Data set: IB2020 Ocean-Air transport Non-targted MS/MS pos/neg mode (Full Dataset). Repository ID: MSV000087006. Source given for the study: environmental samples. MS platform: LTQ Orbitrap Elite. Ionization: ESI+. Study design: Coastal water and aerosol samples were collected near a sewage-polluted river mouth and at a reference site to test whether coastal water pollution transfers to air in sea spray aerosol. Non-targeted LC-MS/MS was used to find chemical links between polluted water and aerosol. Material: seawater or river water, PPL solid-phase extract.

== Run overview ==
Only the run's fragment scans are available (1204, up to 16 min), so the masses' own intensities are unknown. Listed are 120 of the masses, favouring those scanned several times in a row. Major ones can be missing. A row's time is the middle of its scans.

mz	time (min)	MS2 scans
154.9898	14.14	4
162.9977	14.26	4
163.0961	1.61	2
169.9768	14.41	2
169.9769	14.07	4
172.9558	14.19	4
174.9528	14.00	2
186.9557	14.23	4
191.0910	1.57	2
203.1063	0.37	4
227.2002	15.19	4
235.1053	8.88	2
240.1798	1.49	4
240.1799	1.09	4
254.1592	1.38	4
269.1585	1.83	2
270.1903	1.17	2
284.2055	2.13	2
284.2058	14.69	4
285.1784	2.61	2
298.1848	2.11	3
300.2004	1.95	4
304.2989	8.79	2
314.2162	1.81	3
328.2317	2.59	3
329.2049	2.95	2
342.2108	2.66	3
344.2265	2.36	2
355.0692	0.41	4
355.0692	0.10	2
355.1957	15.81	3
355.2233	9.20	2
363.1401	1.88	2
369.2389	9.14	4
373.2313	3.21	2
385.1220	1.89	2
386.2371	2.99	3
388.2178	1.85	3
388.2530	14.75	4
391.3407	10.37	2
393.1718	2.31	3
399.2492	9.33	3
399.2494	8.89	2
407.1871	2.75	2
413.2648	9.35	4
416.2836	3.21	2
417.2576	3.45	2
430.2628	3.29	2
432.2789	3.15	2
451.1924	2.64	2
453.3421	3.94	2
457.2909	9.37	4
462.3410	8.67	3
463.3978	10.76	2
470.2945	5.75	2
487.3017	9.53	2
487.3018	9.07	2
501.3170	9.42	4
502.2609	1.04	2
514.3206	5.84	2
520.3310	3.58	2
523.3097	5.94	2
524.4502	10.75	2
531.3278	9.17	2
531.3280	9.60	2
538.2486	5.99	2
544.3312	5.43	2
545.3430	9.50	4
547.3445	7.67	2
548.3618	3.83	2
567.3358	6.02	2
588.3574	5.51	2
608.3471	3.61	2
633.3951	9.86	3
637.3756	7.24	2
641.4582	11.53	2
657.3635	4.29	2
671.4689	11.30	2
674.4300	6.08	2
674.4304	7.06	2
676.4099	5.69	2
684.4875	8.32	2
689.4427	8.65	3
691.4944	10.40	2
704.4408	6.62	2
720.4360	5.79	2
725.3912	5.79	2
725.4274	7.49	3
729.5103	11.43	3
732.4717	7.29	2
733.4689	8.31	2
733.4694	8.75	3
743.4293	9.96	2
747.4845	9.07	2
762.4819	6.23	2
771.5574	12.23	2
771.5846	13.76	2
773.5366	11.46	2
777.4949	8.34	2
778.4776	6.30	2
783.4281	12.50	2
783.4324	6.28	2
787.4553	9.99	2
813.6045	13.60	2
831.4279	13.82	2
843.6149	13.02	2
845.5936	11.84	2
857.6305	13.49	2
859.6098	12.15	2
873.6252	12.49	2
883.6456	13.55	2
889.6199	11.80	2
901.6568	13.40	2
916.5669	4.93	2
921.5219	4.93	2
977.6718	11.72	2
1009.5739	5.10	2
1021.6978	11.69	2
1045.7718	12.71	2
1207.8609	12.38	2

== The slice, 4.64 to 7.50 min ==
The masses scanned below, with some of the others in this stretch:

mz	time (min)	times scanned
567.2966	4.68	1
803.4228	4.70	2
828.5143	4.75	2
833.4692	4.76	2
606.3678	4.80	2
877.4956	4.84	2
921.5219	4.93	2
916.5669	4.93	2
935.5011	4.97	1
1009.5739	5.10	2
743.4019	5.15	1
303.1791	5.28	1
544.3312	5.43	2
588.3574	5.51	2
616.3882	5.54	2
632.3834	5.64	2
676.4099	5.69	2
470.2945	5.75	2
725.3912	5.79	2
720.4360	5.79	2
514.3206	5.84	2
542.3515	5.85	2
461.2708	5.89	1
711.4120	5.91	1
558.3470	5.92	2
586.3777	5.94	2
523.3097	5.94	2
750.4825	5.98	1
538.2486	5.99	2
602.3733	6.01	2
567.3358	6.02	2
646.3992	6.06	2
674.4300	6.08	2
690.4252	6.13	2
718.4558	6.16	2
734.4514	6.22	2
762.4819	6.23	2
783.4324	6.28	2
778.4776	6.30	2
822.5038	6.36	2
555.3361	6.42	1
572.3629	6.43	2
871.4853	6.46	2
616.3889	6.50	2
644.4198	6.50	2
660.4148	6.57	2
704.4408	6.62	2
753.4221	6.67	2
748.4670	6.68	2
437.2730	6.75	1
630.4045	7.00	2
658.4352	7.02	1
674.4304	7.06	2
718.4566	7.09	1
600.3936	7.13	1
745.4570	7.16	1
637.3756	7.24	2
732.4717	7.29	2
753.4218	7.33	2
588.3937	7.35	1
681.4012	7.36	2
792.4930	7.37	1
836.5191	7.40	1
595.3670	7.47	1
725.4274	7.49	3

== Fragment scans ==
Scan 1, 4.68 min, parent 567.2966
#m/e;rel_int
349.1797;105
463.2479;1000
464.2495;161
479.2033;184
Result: C24H48NaO13+; most likely C24H48O13 as [M+Na]+. No structure assigned. This ion alone may not settle the call.
Assigned peaks: 463.2479 C20H40NaO10+

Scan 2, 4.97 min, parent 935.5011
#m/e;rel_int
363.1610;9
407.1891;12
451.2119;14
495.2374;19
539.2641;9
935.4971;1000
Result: Ion formula probably C40H80NaO22+. This ion alone may not settle the call.
Assigned peaks: 935.4971 C40H80NaO22+ precursor; 539.2641 C22H44NaO13+; 495.2374 C20H40NaO12+; 451.2119 C18H36NaO11+; 407.1891 C18H31O10+; 363.1610 C14H28NaO9+

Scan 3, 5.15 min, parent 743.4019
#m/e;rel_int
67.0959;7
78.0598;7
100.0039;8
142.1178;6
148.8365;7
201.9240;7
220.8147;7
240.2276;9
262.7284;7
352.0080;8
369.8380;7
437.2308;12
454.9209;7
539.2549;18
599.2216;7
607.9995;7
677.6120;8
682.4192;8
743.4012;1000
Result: Ion formula C32H64NaO17+; adduct and structure open. This ion alone may not settle the call.

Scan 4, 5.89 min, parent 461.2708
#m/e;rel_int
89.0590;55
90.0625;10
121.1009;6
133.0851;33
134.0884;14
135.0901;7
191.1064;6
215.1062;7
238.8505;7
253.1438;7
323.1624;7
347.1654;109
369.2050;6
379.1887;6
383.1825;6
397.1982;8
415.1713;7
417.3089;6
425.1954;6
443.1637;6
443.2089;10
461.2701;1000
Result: C21H42NaO9+; most likely C21H42O9 as [M+Na]+. No structure assigned. This ion alone may not settle the call.
Assigned peaks: 461.2701 C21H42NaO9+ precursor; 347.1654 C14H28NaO8+; 215.1062 C14H15O2+; 133.0851 C6H13O3+; 121.1009 C9H13+; 89.0590 C4H9O2+

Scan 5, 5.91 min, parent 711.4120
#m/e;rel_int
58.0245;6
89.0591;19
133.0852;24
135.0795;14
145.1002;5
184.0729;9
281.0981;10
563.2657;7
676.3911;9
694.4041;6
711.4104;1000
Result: Low-mass fragments fit 145.1002 C11H13+, 135.0795 C9H11O+, 133.0852 C6H13O3+, 89.0591 C4H9O2+. Possible markers: 133.0852 (polyethylene glycol unit), 89.0591 (polyethylene glycol unit).

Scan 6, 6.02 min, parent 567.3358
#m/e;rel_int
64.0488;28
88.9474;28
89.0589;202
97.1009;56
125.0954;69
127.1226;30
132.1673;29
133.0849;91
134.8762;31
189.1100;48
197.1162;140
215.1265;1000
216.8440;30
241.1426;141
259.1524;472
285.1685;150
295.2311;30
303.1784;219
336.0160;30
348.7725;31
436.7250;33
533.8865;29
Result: C27H51O12+; most likely C27H50O12 as [M+H]+. No structure assigned.
Assigned peaks: 303.1784 C15H27O6+; 285.1685 C15H25O5+; 259.1524 C13H23O5+; 241.1426 C13H21O4+; 215.1265 C11H19O4+; 197.1162 C11H17O3+; 189.1100 C9H17O4+; 133.0849 C6H13O3+; 125.0954 C8H13O+; 97.1009 C7H13+; 89.0589 C4H9O2+

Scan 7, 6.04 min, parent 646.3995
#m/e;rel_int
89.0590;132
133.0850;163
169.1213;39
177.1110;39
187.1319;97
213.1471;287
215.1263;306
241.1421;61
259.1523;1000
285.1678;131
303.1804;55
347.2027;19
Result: C29H60NO14+; most likely C29H56O14 as [M+NH4]+. No structure assigned. A better scan would help confirm this.
Candidates for C29H56O14 [M+NH4]+, with the chance of each: 14% O=C(O)CCCCCCCC(=O)OCCOCCOCCOCCOCCOCCOCCOCCOCCOCCO (in silico); 86% not listed
Assigned peaks: 285.1678 C15H25O5+; 259.1523 C13H23O5+; 241.1421 C13H21O4+; 215.1263 C11H19O4+; 213.1471 C12H21O3+; 187.1319 C10H19O3+; 133.0850 C6H13O3+; 89.0590 C4H9O2+

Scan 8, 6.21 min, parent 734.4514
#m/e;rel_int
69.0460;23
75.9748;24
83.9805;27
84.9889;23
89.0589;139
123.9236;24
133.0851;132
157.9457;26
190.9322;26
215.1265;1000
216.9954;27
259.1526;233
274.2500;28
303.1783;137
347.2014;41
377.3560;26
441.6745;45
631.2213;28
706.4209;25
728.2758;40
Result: C33H68NO16+; most likely C33H64O16 as [M+NH4]+. No structure assigned.
Assigned peaks: 303.1783 C15H27O6+; 259.1526 C13H23O5+; 215.1265 C11H19O4+; 133.0851 C6H13O3+; 89.0589 C4H9O2+

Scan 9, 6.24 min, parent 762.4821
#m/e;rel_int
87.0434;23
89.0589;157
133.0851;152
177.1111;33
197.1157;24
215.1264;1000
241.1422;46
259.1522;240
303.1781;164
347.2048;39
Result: C35H72NO16+; most likely C35H68O16 as [M+NH4]+. No structure assigned.
Assigned peaks: 303.1781 C15H27O6+; 259.1522 C13H23O5+; 241.1422 C13H21O4+; 215.1264 C11H19O4+; 133.0851 C6H13O3+; 89.0589 C4H9O2+

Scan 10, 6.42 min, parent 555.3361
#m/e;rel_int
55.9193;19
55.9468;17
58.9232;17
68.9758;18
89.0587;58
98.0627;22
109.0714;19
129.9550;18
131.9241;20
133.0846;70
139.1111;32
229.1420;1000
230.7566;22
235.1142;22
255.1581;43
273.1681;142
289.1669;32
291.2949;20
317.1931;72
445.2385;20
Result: Tentatively O=C(CCCCCCCCC(=O)OCCOCCOCCOCCO)OCCOCCOCCOCCO or a related isomer (C26H50O12, [M+H]+).
Candidates for C26H50O12 [M+H]+, with the chance of each: 41% O=C(CCCCCCCCC(=O)OCCOCCOCCOCCO)OCCOCCOCCOCCO; 8% O=C(O)CCCCCCCCC(=O)OCCOCCOCCOCCOCCOCCOCCOCCO (in silico); 51% not listed
Assigned peaks: 317.1931 C16H29O6+; 273.1681 C14H25O5+; 255.1581 C14H23O4+; 229.1420 C12H21O4+; 133.0846 C6H13O3+; 89.0587 C4H9O2+

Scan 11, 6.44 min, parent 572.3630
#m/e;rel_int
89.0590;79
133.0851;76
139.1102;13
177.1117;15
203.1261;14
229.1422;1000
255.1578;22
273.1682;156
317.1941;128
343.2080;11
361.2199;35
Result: Appears at about the same time as scan 10, and the two masses fit one molecule, C26H50O12, as [M+H]+ there and [M+NH4]+ here. [M+NH4]+ of C26H50O12; best candidate, uncertain: O=C(CCCCCCCCC(=O)OCCOCCOCCOCCO)OCCOCCOCCOCCO.
Candidates for C26H50O12 [M+NH4]+, with the chance of each: 67% O=C(CCCCCCCCC(=O)OCCOCCOCCOCCO)OCCOCCOCCOCCO; 33% not listed
Assigned peaks: 273.1682 C14H25O5+; 229.1422 C12H21O4+; 133.0851 C6H13O3+; 89.0590 C4H9O2+

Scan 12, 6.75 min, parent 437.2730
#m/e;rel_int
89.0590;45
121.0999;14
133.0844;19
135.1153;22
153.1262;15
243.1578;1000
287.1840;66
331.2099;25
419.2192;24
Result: Formula candidates: C21H41O9+, score 0.89. If right, neutral C21H40O9, [M+H]+. If C21H41O9+: fragment formulas: 287.1840 C15H27O5+, 243.1578 C13H23O4+, 89.0590 C4H9O2+.

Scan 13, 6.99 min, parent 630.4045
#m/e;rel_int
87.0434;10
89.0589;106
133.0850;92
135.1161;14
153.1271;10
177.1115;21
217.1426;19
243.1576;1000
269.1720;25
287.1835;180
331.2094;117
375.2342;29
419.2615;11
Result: C29H60NO13+; most likely C29H56O13 as [M+NH4]+. No structure assigned.
Candidates for C29H56O13 [M+NH4]+, with the chance of each: 9% O=C(O)CCCCCCCCCC(=O)OCCOCCOCCOCCOCCOCCOCCOCCOCCO (in silico); 3% O=C(CCCCCCCCCC(=O)OCCOCCOCCOCCOCCO)OCCOCCOCCOCCO (in silico); 88% not listed
Assigned peaks: 331.2094 C17H31O6+; 287.1835 C15H27O5+; 243.1576 C13H23O4+; 133.0850 C6H13O3+; 89.0589 C4H9O2+

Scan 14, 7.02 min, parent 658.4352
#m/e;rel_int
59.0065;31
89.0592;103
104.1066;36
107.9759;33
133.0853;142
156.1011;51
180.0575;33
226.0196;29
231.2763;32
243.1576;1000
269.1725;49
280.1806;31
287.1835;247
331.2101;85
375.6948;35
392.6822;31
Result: Ion formula probably C31H64NO13+. This ion alone may not settle the call.
Assigned peaks: 331.2101 C17H31O6+; 287.1835 C15H27O5+; 269.1725 C15H25O4+; 243.1576 C13H23O4+; 156.1011 C8H14NO2+; 133.0853 C6H13O3+; 89.0592 C4H9O2+

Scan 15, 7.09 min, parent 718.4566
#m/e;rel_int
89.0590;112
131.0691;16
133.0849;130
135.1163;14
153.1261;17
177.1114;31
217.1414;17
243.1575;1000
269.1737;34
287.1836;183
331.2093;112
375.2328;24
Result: C33H68NO15+; most likely C33H64O15 as [M+NH4]+. No structure assigned.
Assigned peaks: 331.2093 C17H31O6+; 287.1836 C15H27O5+; 243.1575 C13H23O4+; 133.0849 C6H13O3+; 89.0590 C4H9O2+

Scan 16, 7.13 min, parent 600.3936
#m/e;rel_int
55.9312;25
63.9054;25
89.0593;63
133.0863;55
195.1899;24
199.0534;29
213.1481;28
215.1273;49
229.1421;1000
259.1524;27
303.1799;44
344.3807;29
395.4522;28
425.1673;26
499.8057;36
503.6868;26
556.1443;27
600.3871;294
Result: C28H58NO12+; most likely C28H54O12 as [M+NH4]+. No structure assigned.
Assigned peaks: 600.3871 C28H58NO12+ precursor; 229.1421 C12H21O4+; 215.1273 C11H19O4+; 89.0593 C4H9O2+

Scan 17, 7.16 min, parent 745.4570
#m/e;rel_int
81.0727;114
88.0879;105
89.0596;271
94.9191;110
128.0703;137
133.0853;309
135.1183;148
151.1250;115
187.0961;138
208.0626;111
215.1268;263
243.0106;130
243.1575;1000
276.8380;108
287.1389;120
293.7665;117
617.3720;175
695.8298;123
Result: Ion formula probably C35H69O16+. This ion alone may not settle the call.
Assigned peaks: 243.1575 C13H23O4+; 215.1268 C11H19O4+; 187.0961 C9H15O4+; 133.0853 C6H13O3+; 89.0596 C4H9O2+

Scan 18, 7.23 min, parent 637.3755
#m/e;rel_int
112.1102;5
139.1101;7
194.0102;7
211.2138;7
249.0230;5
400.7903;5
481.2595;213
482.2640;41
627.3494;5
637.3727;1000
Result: Ion formula probably C29H58NaO13+. This ion alone may not settle the call.
Assigned peaks: 637.3727 C29H58NaO13+ precursor; 481.2595 C20H42NaO11+

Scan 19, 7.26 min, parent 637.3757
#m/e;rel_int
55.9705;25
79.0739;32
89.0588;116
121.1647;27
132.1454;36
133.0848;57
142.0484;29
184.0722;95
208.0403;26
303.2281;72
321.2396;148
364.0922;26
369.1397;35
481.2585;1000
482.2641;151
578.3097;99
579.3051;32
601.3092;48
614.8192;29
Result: Low-mass fragments fit 133.0848 C6H13O3+, 89.0588 C4H9O2+.

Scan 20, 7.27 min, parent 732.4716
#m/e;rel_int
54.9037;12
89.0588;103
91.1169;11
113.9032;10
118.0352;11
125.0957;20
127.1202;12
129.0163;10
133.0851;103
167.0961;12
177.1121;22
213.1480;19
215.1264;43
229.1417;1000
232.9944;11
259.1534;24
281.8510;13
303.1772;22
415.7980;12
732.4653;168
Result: Low-mass fragments fit 133.0851 C6H13O3+, 89.0588 C4H9O2+.

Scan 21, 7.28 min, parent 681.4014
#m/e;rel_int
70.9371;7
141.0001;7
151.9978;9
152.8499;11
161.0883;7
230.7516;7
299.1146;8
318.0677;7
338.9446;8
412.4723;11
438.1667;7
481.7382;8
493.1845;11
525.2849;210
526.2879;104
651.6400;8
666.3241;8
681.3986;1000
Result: Ion formula probably C31H62NaO14+. This ion alone may not settle the call.
Assigned peaks: 681.3986 C31H62NaO14+ precursor; 525.2849 C22H46NaO12+

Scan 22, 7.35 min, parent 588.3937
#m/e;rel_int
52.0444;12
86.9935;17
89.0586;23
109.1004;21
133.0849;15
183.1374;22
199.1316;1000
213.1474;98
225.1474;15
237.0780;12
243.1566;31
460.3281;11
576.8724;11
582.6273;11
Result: C27H58NO12+; most likely C27H54O12 as [M+NH4]+. No structure assigned.
Assigned peaks: 213.1474 C12H21O3+; 199.1316 C11H19O3+

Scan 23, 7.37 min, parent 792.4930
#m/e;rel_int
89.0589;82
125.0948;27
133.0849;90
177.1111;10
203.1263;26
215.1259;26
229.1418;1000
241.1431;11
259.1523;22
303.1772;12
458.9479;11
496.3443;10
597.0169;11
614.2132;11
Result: C36H74NO17+; most likely C36H70O17 as [M+NH4]+. No structure assigned.
Candidates for C36H70O17 [M+NH4]+, with the chance of each: 13% COC(=O)CCCCCCCC(=O)OCCOCCOCCOCCOCCOCCOCCOCCOCCOCCOCCOCCOCCO (in silico); 3% O=C(O)CCCCCCCCC(=O)OCCOCCOCCOCCOCCOCCOCCOCCOCCOCCOCCOCCOCCO (in silico); 84% not listed
Assigned peaks: 229.1418 C12H21O4+; 133.0849 C6H13O3+; 89.0589 C4H9O2+

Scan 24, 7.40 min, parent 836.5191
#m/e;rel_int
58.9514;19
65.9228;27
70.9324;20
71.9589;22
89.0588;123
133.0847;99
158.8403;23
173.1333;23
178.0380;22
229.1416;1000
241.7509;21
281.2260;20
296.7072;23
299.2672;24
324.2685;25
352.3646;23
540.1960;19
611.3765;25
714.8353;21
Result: Low-mass fragments fit 133.0847 C6H13O3+, 89.0588 C4H9O2+.

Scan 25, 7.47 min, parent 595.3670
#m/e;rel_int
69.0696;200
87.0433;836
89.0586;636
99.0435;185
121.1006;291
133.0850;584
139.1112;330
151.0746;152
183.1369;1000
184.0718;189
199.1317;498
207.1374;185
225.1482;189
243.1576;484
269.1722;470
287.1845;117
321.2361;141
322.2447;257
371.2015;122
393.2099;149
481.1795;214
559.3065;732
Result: Low-mass fragments fit 151.0746 C9H11O2+, 139.1112 C9H15O+, 133.0850 C6H13O3+, 121.1006 C9H13+, 99.0435 C5H7O2+, 89.0586 C4H9O2+, 87.0433 C4H7O2+, 69.0696 C5H9+. Possible markers: 133.0850 (polyethylene glycol unit), 89.0586 (polyethylene glycol unit).

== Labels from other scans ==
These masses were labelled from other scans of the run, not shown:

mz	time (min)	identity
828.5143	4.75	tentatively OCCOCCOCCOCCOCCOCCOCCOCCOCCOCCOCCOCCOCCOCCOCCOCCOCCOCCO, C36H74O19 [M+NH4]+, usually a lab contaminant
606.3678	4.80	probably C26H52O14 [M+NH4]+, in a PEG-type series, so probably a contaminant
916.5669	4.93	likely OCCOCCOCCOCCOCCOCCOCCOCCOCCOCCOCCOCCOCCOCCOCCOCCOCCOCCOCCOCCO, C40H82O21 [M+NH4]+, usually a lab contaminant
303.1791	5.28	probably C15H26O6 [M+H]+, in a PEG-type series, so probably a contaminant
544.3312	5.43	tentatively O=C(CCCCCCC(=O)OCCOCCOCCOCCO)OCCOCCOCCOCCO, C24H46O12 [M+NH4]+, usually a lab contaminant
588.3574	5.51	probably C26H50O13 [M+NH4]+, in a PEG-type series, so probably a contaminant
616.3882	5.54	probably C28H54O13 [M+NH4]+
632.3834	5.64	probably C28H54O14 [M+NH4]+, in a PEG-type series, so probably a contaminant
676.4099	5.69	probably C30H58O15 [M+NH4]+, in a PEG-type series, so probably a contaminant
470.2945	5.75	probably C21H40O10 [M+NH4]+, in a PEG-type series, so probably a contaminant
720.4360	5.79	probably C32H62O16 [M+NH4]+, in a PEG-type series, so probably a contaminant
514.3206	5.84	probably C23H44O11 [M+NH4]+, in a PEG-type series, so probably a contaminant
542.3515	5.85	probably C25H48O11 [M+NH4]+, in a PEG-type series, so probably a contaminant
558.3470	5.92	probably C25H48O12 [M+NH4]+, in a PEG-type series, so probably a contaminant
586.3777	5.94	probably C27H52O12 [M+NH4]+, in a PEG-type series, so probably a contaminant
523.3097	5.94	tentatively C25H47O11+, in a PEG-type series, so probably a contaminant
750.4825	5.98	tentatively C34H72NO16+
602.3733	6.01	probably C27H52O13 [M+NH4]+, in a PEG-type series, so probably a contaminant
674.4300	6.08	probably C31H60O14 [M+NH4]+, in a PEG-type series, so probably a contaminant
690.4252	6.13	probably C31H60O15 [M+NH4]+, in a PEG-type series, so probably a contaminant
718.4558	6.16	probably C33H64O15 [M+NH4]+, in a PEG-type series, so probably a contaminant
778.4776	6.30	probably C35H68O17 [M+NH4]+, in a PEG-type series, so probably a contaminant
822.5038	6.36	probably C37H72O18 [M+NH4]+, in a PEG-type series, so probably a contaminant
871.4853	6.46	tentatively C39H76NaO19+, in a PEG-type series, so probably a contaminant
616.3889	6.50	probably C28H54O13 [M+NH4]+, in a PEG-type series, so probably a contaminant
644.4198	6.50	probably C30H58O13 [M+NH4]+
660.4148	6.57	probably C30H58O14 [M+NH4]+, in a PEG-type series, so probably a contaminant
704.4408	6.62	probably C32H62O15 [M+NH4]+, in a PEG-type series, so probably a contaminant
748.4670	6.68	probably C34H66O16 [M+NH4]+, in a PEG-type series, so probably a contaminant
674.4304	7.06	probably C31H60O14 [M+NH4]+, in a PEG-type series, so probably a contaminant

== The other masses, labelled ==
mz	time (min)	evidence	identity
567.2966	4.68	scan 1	probably C24H48O13 [M+Na]+, in a PEG-type series, so probably a contaminant
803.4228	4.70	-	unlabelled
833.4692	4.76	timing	probably [M+Na]+ of the molecule that gives 828.5143 (C36H74O19), usually a lab contaminant
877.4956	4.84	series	probably an ethoxylated polymer, in a series 44.026 Da apart in neutral mass
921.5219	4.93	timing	probably [M+Na]+ of the molecule that gives 916.5669 (C40H82O21), usually a lab contaminant
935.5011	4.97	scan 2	tentatively C40H80NaO22+
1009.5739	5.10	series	probably an ethoxylated polymer, in a series 44.026 Da apart in neutral mass
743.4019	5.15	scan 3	probably C32H64NaO17+, in a PEG-type series, so probably a contaminant
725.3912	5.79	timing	probably [M+Na]+ of the molecule that gives 720.4360 (C32H62O16), in a PEG-type series, so probably a contaminant
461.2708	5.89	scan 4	probably C21H42O9 [M+Na]+
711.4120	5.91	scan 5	unlabelled
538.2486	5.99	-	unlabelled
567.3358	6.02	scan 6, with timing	probably [M+H-H2O]+ of the molecule that gives 602.3733 (C27H52O13), in a PEG-type series, so probably a contaminant
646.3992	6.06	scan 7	probably C29H56O14 [M+NH4]+, in a PEG-type series, so probably a contaminant
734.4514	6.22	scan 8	probably C33H64O16 [M+NH4]+, in a PEG-type series, so probably a contaminant
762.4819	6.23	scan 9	probably C35H68O16 [M+NH4]+, in a PEG-type series, so probably a contaminant
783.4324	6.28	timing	probably [M+Na]+ of the molecule that gives 778.4776 (C35H68O17), in a PEG-type series, so probably a contaminant
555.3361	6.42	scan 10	tentatively O=C(CCCCCCCCC(=O)OCCOCCOCCOCCO)OCCOCCOCCOCCO or an isomer, C26H50O12 [M+H]+, usually a lab contaminant
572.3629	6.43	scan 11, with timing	probably [M+NH4]+ of the molecule that gives 555.3361 (tentatively O=C(CCCCCCCCC(=O)OCCOCCOCCOCCO)OCCOCCOCCOCCO or an isomer), usually a lab contaminant
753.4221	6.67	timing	probably [M+Na]+ of the molecule that gives 748.4670 (C34H66O16), in a PEG-type series, so probably a contaminant
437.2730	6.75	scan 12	unlabelled
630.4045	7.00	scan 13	probably C29H56O13 [M+NH4]+, in a PEG-type series, so probably a contaminant
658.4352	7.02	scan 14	tentatively C31H64NO13+
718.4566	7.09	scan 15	probably C33H64O15 [M+NH4]+, in a PEG-type series, so probably a contaminant
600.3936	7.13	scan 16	probably C28H54O12 [M+NH4]+
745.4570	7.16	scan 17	tentatively C35H69O16+
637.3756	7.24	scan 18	tentatively C29H58NaO13+, in a PEG-type series, so probably a contaminant
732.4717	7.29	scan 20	unlabelled
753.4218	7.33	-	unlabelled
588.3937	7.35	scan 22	probably C27H54O12 [M+NH4]+
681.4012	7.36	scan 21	tentatively C31H62NaO14+, in a PEG-type series, so probably a contaminant
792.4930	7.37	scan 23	probably C36H70O17 [M+NH4]+
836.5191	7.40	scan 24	unlabelled
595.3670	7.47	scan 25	unlabelled
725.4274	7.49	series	probably an ethoxylated polymer, in a series 44.026 Da apart in neutral mass

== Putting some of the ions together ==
- At 4.75 min, 2 masses probably come from one molecule, tentatively OCCOCCOCCOCCOCCOCCOCCOCCOCCOCCOCCOCCOCCOCCOCCOCCOCCOCCO (C36H74O19), usually a lab contaminant: 828.5143 [M+NH4]+ and 833.4692 [M+Na]+.
- At 4.93 min, 2 masses probably come from one molecule, likely OCCOCCOCCOCCOCCOCCOCCOCCOCCOCCOCCOCCOCCOCCOCCOCCOCCOCCOCCOCCO (C40H82O21), usually a lab contaminant: 916.5669 [M+NH4]+ and 921.5219 [M+Na]+.
- At 5.79 min, 2 masses probably come from one molecule, C32H62O16, in a PEG-type series, so probably a contaminant: 720.4360 [M+NH4]+ and 725.3912 [M+Na]+.
- At 6.01 min, 2 masses probably come from one molecule, C27H52O13, in a PEG-type series, so probably a contaminant: 602.3733 [M+NH4]+ and 567.3358 [M+H-H2O]+.
- At 6.30 min, 2 masses probably come from one molecule, C35H68O17, in a PEG-type series, so probably a contaminant: 778.4776 [M+NH4]+ and 783.4324 [M+Na]+.
- At 6.42 min, 2 masses probably come from one molecule, tentatively O=C(CCCCCCCCC(=O)OCCOCCOCCOCCO)OCCOCCOCCOCCO or an isomer (C26H50O12), usually a lab contaminant: 555.3361 [M+H]+ and 572.3629 [M+NH4]+.
- At 6.68 min, 2 masses probably come from one molecule, C34H66O16, in a PEG-type series, so probably a contaminant: 748.4670 [M+NH4]+ and 753.4221 [M+Na]+.